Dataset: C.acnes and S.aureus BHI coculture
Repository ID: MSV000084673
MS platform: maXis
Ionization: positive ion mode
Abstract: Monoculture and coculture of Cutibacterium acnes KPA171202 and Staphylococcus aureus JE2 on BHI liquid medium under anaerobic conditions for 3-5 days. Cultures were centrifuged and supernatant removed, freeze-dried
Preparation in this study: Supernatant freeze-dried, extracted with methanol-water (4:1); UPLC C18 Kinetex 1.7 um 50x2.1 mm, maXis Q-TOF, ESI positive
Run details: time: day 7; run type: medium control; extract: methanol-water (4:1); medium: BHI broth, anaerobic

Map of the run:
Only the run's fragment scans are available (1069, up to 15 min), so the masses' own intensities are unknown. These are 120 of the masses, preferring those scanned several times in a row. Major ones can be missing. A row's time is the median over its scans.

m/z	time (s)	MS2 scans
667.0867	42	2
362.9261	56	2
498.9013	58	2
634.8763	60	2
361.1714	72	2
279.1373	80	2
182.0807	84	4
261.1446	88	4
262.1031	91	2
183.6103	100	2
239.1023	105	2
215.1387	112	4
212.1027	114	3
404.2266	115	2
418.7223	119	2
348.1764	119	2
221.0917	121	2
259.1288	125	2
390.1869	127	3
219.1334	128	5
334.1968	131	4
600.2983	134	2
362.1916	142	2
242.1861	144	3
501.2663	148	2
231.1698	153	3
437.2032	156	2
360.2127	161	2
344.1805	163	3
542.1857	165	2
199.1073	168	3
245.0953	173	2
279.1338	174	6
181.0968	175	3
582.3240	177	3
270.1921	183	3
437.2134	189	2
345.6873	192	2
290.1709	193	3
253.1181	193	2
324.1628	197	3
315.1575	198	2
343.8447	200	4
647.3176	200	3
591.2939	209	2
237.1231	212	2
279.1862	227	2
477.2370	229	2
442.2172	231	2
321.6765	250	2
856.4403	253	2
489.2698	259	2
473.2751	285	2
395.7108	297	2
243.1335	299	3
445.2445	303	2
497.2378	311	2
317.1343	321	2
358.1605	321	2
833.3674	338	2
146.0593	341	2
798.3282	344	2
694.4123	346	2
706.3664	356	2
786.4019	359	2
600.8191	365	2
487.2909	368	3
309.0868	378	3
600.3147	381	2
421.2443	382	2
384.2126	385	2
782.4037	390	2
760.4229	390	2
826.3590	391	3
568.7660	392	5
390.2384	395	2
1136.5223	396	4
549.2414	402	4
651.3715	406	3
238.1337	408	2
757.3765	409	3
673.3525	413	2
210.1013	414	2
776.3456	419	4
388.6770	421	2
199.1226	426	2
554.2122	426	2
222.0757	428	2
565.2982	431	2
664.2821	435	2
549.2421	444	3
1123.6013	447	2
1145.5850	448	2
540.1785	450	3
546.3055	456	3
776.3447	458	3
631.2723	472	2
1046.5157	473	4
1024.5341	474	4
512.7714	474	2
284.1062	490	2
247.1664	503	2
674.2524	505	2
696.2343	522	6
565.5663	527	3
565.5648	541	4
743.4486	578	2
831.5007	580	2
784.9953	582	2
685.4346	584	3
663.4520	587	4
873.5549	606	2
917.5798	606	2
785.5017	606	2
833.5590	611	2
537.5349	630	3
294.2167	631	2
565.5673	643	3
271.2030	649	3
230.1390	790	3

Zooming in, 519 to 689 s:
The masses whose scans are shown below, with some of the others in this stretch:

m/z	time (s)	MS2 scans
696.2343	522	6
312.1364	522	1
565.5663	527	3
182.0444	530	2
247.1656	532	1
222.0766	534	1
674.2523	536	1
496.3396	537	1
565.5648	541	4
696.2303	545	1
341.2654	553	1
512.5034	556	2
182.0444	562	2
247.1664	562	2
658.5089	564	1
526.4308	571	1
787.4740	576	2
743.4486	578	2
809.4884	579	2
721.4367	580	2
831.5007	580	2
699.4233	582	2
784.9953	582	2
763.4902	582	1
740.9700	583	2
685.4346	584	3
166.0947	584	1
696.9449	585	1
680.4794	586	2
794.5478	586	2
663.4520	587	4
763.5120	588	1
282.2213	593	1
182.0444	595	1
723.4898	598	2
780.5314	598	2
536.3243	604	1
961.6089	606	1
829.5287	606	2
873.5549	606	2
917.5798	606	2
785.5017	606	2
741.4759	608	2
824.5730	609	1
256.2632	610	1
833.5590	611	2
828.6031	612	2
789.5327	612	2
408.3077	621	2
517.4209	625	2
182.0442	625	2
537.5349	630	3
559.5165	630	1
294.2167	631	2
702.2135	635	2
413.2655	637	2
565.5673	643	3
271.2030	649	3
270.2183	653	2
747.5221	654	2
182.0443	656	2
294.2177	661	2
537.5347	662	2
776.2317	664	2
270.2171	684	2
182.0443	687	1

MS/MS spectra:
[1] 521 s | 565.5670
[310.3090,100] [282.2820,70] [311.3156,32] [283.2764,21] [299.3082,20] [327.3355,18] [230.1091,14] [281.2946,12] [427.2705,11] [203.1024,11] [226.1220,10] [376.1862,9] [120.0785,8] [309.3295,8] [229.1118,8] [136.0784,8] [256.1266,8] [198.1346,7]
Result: Tentative composition C36H73N2O2+.
Chance of each structure for C36H72N2O2 [M+H]+: N-[2-(hexadecanoylamino)ethyl]octadecanamide, CCCCCCCCCCCCCCCCCC(=O)NCCNC(=O)CCCCCCCCCCCCCCC: 0.20 | N-[4-(hexadecanoylamino)butyl]hexadecanamide, CCCCCCCCCCCCCCCC(=O)NCCCCNC(=O)CCCCCCCCCCCCCCC: 0.06 | something else: 0.74
Assigned peaks: m/z 327.3355 C20H43N2O+ | m/z 310.3090 C20H40NO+ | m/z 281.2946 C18H37N2+

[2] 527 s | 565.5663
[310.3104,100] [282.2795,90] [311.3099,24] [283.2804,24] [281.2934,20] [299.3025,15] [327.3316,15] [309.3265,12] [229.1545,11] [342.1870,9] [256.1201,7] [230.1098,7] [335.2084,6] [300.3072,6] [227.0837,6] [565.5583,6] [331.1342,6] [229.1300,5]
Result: Composition C36H73N2O2+; not identified further. This scan alone may not settle the call.

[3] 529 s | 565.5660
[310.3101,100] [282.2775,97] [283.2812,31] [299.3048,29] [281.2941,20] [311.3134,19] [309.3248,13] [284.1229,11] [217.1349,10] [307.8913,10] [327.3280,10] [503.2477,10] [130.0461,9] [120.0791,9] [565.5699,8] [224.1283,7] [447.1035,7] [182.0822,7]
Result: Tentative composition C36H73N2O2+.
Chance of each structure for C36H72N2O2 [M+H]+: N-[2-(hexadecanoylamino)ethyl]octadecanamide, CCCCCCCCCCCCCCCCCC(=O)NCCNC(=O)CCCCCCCCCCCCCCC: 0.24 | N-[4-(hexadecanoylamino)butyl]hexadecanamide, CCCCCCCCCCCCCCCC(=O)NCCCCNC(=O)CCCCCCCCCCCCCCC: 0.05 | something else: 0.71
Assigned peaks: m/z 565.5699 precursor | m/z 310.3101 C20H40NO+ | m/z 309.3248 C20H41N2+ | m/z 299.3048 C18H39N2O+ | m/z 282.2775 C18H36NO+ | m/z 281.2941 C18H37N2+

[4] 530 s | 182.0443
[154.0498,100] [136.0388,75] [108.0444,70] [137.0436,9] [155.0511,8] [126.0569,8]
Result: C8H8NO4+; most likely C8H7NO4 as [M+H]+. No structure assigned.
Assigned peaks: m/z 154.0498 C7H8NO3+ | m/z 136.0388 C7H6NO2+ | m/z 108.0444 C6H6NO+

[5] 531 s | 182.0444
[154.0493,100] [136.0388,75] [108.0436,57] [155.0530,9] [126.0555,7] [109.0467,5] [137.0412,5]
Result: C8H8NO4+; most likely C8H7NO4 as [M+H]+. No structure assigned.
Assigned peaks: m/z 154.0493 C7H8NO3+ | m/z 136.0388 C7H6NO2+ | m/z 108.0436 C6H6NO+

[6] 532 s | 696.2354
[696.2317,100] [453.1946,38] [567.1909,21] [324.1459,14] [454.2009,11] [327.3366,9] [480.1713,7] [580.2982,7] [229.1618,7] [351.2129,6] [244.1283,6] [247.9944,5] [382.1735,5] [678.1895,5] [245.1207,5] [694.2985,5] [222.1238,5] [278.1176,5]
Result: Precursor loses C5H7NO3 to 567.1909. Formula: undetermined. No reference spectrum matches.

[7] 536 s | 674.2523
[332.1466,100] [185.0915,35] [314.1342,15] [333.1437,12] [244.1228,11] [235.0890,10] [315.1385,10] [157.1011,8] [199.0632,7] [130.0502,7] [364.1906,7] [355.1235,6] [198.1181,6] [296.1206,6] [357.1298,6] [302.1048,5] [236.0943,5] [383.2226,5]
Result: Fragments with one fitting formula: 157.1011 C12H13+. Ranked ion formulas (unconfirmed): C36H40N3O8S+, score 0.09. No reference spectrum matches.

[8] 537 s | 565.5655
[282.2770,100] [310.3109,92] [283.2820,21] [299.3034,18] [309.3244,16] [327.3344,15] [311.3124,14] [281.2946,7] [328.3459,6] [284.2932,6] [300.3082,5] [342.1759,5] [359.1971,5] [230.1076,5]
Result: Tentative composition C36H73N2O2+. This scan alone may not settle the call.
Chance of each structure for C36H72N2O2 [M+H]+: N-[2-(hexadecanoylamino)ethyl]octadecanamide, CCCCCCCCCCCCCCCCCC(=O)NCCNC(=O)CCCCCCCCCCCCCCC: 0.26 | N-[4-(hexadecanoylamino)butyl]hexadecanamide, CCCCCCCCCCCCCCCC(=O)NCCCCNC(=O)CCCCCCCCCCCCCCC: 0.10 | something else: 0.64
Assigned peaks: m/z 327.3344 C20H43N2O+ | m/z 309.3244 C20H41N2+ | m/z 299.3034 C18H39N2O+ | m/z 284.2932 C18H38NO+ | m/z 282.2770 C18H36NO+ | m/z 281.2946 C18H37N2+

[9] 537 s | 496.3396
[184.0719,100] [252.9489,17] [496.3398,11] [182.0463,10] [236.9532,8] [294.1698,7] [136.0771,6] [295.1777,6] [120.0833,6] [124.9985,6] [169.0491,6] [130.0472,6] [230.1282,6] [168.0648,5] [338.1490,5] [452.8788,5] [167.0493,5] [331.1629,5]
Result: Tentative composition C24H51NO7P+.
Assigned peaks: m/z 496.3398 precursor | m/z 184.0719 C5H15NO4P+ | m/z 169.0491 C8H9O4+ | m/z 168.0648 C8H10NO3+ | m/z 167.0493 C12H7O+ | m/z 124.9985 C2H6O4P+

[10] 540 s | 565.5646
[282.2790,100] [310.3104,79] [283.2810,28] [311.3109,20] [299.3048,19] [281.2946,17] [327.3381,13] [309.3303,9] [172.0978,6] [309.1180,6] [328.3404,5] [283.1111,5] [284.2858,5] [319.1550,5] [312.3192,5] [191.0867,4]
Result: C36H73N2O2+; most likely C36H72N2O2 as [M+H]+. No structure assigned.
Chance of each structure for C36H72N2O2 [M+H]+: N-[2-(hexadecanoylamino)ethyl]octadecanamide, CCCCCCCCCCCCCCCCCC(=O)NCCNC(=O)CCCCCCCCCCCCCCC: 0.62 | something else: 0.38
Assigned peaks: m/z 310.3104 C20H40NO+ | m/z 299.3048 C18H39N2O+ | m/z 282.2790 C18H36NO+ | m/z 281.2946 C18H37N2+

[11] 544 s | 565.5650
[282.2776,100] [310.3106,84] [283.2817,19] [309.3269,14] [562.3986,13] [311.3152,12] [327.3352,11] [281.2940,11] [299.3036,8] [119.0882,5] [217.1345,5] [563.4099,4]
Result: Composition C36H73N2O2+; not identified further. This scan alone may not settle the call.

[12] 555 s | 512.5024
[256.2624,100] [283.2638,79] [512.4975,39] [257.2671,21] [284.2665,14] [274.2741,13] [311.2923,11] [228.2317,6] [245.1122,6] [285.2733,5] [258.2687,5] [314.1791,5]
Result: Composition C32H66NO3+; not identified further. This scan alone may not settle the call.

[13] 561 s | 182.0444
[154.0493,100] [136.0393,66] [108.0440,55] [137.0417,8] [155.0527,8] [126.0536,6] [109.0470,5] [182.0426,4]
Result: C8H8NO4+; most likely C8H7NO4 as [M+H]+. No structure assigned.
Assigned peaks: m/z 182.0426 precursor | m/z 154.0493 C7H8NO3+ | m/z 136.0393 C7H6NO2+ | m/z 126.0536 C6H8NO2+ | m/z 108.0440 C6H6NO+

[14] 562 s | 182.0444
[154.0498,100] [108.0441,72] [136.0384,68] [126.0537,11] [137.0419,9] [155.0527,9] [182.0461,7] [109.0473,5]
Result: C8H8NO4+; most likely C8H7NO4 as [M+H]+. No structure assigned.
Assigned peaks: m/z 182.0461 precursor | m/z 154.0498 C7H8NO3+ | m/z 136.0384 C7H6NO2+ | m/z 126.0537 C6H8NO2+ | m/z 108.0441 C6H6NO+

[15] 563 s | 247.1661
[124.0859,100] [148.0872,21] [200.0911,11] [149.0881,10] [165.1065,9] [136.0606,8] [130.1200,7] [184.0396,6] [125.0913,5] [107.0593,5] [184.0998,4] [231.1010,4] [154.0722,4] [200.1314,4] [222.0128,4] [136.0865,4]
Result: Tentative composition C12H19N6+. This scan alone may not settle the call.
Assigned peaks: m/z 148.0872 C8H10N3+ | m/z 136.0865 C7H10N3+ | m/z 136.0606 C5H6N5+ | m/z 124.0859 C6H10N3+ | m/z 107.0593 C6H7N2+

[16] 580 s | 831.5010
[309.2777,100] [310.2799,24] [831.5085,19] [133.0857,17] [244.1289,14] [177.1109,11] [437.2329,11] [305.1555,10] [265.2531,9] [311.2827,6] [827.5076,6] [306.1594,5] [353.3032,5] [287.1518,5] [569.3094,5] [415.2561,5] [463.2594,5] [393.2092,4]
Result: Tentative composition C48H72NaO10+.
Chance of each structure for C48H72O10 [M+Na]+: CCC(C)C(=O)OC1CC(C)C=C2C=CC(C)C(CCC(O)CC(O)CC(=O)OC3CC(=O)OC(CCC4C(C)C=CC5=CC(C)CC(OC(=O)C(C)CC)C54)C3)C21: 0.12 | something else: 0.88
Assigned peaks: m/z 569.3094 C33H45O8+ | m/z 463.2594 C31H36NaO2+ | m/z 437.2329 C18H38NaO10+ | m/z 353.3032 C22H41O3+ | m/z 309.2777 C20H37O2+ | m/z 305.1555 C12H26NaO7+

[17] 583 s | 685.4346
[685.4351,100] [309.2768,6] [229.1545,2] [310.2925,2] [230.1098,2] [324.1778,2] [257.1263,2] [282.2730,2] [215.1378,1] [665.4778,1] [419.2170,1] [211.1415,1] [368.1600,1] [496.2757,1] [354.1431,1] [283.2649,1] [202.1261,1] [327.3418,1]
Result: Composition C42H63NaO4P+; not identified further. This ion alone may not settle the call.

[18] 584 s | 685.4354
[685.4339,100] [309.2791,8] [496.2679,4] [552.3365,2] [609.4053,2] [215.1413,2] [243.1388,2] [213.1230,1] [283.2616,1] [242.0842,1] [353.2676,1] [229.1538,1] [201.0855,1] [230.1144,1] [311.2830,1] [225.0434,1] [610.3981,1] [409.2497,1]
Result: Tentative composition C42H63NaO4P+. This ion alone may not settle the call.

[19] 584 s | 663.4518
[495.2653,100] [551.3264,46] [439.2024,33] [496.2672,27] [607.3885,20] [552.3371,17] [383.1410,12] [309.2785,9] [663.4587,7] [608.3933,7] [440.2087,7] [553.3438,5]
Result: Putatively Tris(2,4-di-tert-butylphenyl)phosphate (C42H63O4P, [M+H]+): CC(C)(C)c1ccc(OP(=O)(Oc2ccc(C(C)(C)C)cc2C(C)(C)C)Oc2ccc(C(C)(C)C)cc2C(C)(C)C)c(C(C)(C)C)c1.
Assigned peaks: m/z 607.3885 C38H56O4P+ | m/z 551.3264 C34H48O4P+ | m/z 495.2653 C30H40O4P+ | m/z 439.2024 C26H32O4P+

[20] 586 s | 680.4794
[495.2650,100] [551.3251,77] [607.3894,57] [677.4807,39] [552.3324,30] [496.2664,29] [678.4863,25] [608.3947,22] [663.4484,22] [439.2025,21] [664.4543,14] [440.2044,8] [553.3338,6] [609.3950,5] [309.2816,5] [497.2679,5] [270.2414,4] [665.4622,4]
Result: Comes out with scan 19, and the two masses fit one molecule, C42H63O4P, as [M+H]+ there and [M+NH4]+ here. Likely Tris(2,4-di-tert-butylphenyl)phosphate, CC(C)(C)c1ccc(OP(=O)(Oc2ccc(C(C)(C)C)cc2C(C)(C)C)Oc2ccc(C(C)(C)C)cc2C(C)(C)C)c(C(C)(C)C)c1 (C42H63O4P, [M+NH4]+).
Chance of each structure for C42H63O4P [M+NH4]+: Tris(2,4-di-tert-butylphenyl)phosphate, CC(C)(C)c1ccc(OP(=O)(Oc2ccc(C(C)(C)C)cc2C(C)(C)C)Oc2ccc(C(C)(C)C)cc2C(C)(C)C)c(C(C)(C)C)c1: 0.73 | something else: 0.27
Assigned peaks: m/z 663.4484 C42H64O4P+ | m/z 607.3894 C38H56O4P+ | m/z 552.3324 C34H49O4P+• | m/z 551.3251 C34H48O4P+ | m/z 495.2650 C30H40O4P+ | m/z 439.2025 C26H32O4P+

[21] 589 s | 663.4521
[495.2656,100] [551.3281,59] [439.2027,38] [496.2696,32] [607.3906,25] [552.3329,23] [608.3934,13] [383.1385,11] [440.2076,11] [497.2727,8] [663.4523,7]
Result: C42H63O4P, seen as [M+H]+. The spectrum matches Tris(2,4-di-tert-butylphenyl)phosphate, CC(C)(C)c1ccc(OP(=O)(Oc2ccc(C(C)(C)C)cc2C(C)(C)C)Oc2ccc(C(C)(C)C)cc2C(C)(C)C)c(C(C)(C)C)c1 (MSI level 2). Stereochemistry is not determined.
Assigned peaks: m/z 663.4523 precursor | m/z 608.3934 C38H57O4P+• | m/z 607.3906 C38H56O4P+ | m/z 551.3281 C34H48O4P+ | m/z 495.2656 C30H40O4P+ | m/z 439.2027 C26H32O4P+ | m/z 383.1385 C22H24O4P+

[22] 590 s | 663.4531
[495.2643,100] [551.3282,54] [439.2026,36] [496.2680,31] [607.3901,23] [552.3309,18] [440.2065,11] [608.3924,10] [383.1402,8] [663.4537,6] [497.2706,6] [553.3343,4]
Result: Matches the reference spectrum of Tris(2,4-di-tert-butylphenyl)phosphate. Formula C42H63O4P, ion [M+H]+, structure CC(C)(C)c1ccc(OP(=O)(Oc2ccc(C(C)(C)C)cc2C(C)(C)C)Oc2ccc(C(C)(C)C)cc2C(C)(C)C)c(C(C)(C)C)c1.
Assigned peaks: m/z 663.4537 precursor | m/z 607.3901 C38H56O4P+ | m/z 551.3282 C34H48O4P+ | m/z 495.2643 C30H40O4P+ | m/z 439.2026 C26H32O4P+ | m/z 383.1402 C22H24O4P+

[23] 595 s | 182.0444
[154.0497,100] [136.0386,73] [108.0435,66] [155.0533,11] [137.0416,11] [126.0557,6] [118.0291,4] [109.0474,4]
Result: C8H8NO4+; most likely C8H7NO4 as [M+H]+. No structure assigned.
Assigned peaks: m/z 154.0497 C7H8NO3+ | m/z 136.0386 C7H6NO2+ | m/z 118.0291 C7H4NO+ | m/z 108.0435 C6H6NO+

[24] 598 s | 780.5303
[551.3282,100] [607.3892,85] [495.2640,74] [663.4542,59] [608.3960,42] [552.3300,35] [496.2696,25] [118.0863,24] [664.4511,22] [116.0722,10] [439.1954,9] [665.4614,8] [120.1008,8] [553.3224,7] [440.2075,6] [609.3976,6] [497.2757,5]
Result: Fragments with one fitting formula: 120.1008 C5H14NO2+, 118.0863 C5H12NO2+. Formula: undetermined. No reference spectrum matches.

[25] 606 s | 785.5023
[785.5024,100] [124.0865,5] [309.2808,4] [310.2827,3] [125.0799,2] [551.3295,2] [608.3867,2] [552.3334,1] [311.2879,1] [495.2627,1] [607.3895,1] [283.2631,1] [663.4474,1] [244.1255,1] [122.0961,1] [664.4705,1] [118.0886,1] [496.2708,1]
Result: Fragments with one fitting formula: 124.0865 C6H10N3+, 122.0961 C8H12N+. Formula: undetermined. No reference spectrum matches.

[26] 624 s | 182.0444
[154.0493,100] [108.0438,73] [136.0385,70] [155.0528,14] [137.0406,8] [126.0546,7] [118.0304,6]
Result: C8H8NO4+; most likely C8H7NO4 as [M+H]+. No structure assigned.
Assigned peaks: m/z 154.0493 C7H8NO3+ | m/z 136.0385 C7H6NO2+ | m/z 126.0546 C6H8NO2+ | m/z 108.0438 C6H6NO+

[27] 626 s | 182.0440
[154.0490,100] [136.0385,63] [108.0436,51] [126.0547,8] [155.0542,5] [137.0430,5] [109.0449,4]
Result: C8H8NO4+; most likely C8H7NO4 as [M+H]+. No structure assigned.
Assigned peaks: m/z 154.0490 C7H8NO3+ | m/z 136.0385 C7H6NO2+ | m/z 126.0547 C6H8NO2+ | m/z 108.0436 C6H6NO+

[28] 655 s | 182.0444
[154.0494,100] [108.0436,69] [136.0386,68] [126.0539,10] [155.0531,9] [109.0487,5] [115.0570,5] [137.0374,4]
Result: C8H8NO4+; most likely C8H7NO4 as [M+H]+. No structure assigned.
Assigned peaks: m/z 154.0494 C7H8NO3+ | m/z 136.0386 C7H6NO2+ | m/z 126.0539 C6H8NO2+ | m/z 108.0436 C6H6NO+

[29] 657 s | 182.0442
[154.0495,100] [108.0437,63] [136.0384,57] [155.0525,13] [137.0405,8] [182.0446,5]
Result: C8H8NO4+; most likely C8H7NO4 as [M+H]+. No structure assigned.
Assigned peaks: m/z 182.0446 precursor | m/z 154.0495 C7H8NO3+ | m/z 136.0384 C7H6NO2+ | m/z 108.0437 C6H6NO+

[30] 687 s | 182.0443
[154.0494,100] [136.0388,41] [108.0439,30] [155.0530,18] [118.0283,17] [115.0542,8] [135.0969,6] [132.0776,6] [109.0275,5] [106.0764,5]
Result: C8H8NO4+; most likely C8H7NO4 as [M+H]+. No structure assigned.
Assigned peaks: m/z 154.0494 C7H8NO3+ | m/z 136.0388 C7H6NO2+ | m/z 118.0283 C7H4NO+ | m/z 109.0275 C6H5O2+ | m/z 108.0439 C6H6NO+

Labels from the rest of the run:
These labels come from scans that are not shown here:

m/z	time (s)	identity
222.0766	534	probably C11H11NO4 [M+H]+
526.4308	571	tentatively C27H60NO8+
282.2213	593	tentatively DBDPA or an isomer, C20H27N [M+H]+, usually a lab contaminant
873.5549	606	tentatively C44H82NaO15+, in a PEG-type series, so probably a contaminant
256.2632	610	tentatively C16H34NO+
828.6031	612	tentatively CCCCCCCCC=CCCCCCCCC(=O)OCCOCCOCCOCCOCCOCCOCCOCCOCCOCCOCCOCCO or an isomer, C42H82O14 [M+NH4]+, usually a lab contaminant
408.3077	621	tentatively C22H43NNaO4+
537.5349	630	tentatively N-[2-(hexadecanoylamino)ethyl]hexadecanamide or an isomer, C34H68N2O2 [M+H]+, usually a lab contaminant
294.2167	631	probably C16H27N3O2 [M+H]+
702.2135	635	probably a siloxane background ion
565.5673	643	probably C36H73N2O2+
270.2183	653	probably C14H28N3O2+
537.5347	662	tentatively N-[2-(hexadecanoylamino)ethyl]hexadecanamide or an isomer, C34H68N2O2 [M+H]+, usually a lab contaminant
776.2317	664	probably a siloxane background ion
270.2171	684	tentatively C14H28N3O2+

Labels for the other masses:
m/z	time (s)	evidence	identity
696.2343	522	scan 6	no label
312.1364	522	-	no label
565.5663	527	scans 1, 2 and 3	tentatively C36H73N2O2+
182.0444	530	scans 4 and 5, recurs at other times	probably C8H7NO4 [M+H]+ (perhaps background, or a peak's tail)
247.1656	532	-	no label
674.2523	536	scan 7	no label
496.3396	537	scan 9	tentatively C24H51NO7P+
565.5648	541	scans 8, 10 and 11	probably C36H72N2O2 [M+H]+
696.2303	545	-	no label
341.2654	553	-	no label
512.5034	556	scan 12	probably C32H66NO3+
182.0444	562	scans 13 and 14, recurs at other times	probably C8H7NO4 [M+H]+ (perhaps background, or a peak's tail)
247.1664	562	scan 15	tentatively C12H19N6+
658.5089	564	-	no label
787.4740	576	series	probably a PEG-type polymer or detergent, in a series 44.026 Da apart in neutral mass
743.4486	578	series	probably a PEG-type polymer or detergent, in a series 44.026 Da apart in neutral mass
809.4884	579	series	probably a PEG-type polymer or detergent, in a series 44.026 Da apart in neutral mass
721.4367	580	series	probably a PEG-type polymer or detergent, in a series 44.026 Da apart in neutral mass
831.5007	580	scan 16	tentatively C48H72NaO10+, in a PEG-type series, so probably a contaminant
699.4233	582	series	probably a PEG-type polymer or detergent, in a series 44.026 Da apart in neutral mass
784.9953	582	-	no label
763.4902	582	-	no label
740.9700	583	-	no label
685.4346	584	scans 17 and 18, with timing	probably [M+Na]+ of the molecule that gives 663.4520 (putatively Tris(2,4-di-tert-butylphenyl)phosphate), usually a lab contaminant
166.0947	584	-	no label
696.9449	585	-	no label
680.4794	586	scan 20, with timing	probably [M+NH4]+ of the molecule that gives 663.4520 (putatively Tris(2,4-di-tert-butylphenyl)phosphate), usually a lab contaminant
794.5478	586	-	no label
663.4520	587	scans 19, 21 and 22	putatively Tris(2,4-di-tert-butylphenyl)phosphate, C42H63O4P [M+H]+, usually a lab contaminant
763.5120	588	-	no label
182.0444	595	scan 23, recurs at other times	probably C8H7NO4 [M+H]+ (perhaps background, or a peak's tail)
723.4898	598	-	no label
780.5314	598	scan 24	no label
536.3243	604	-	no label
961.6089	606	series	probably a PEG-type polymer or detergent, in a series 44.026 Da apart in neutral mass
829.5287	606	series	probably a PEG-type polymer or detergent, in a series 44.026 Da apart in neutral mass
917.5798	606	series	probably a PEG-type polymer or detergent, in a series 44.026 Da apart in neutral mass
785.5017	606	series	probably a PEG-type polymer or detergent, in a series 44.026 Da apart in neutral mass
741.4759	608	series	probably a PEG-type polymer or detergent, in a series 44.026 Da apart in neutral mass
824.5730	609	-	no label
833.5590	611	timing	probably [M+Na]+ of the molecule that gives 828.6031 (C42H82O14), usually a lab contaminant
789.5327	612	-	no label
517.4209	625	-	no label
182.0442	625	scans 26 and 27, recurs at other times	probably C8H7NO4 [M+H]+ (perhaps background, or a peak's tail)
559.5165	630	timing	probably [M+Na]+ of the molecule that gives 537.5349 (tentatively N-[2-(hexadecanoylamino)ethyl]hexadecanamide or an isomer), usually a lab contaminant
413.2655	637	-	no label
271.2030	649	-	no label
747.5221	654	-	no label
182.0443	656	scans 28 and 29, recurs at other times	probably C8H7NO4 [M+H]+ (perhaps background, or a peak's tail)
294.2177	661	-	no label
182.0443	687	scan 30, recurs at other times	probably C8H7NO4 [M+H]+ (perhaps background, or a peak's tail)

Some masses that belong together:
- At 587 s, 3 masses probably come from one molecule, putatively Tris(2,4-di-tert-butylphenyl)phosphate (C42H63O4P), usually a lab contaminant: 663.4520 [M+H]+, 685.4346 [M+Na]+ and 680.4794 [M+NH4]+.
- At 612 s, 2 masses probably come from one molecule, tentatively CCCCCCCCC=CCCCCCCCC(=O)OCCOCCOCCOCCOCCOCCOCCOCCOCCOCCOCCOCCO or an isomer (C42H82O14), usually a lab contaminant: 828.6031 [M+NH4]+ and 833.5590 [M+Na]+.
- At 630 s, 2 masses probably come from one molecule, tentatively N-[2-(hexadecanoylamino)ethyl]hexadecanamide or an isomer (C34H68N2O2), usually a lab contaminant: 537.5349 [M+H]+ and 559.5165 [M+Na]+.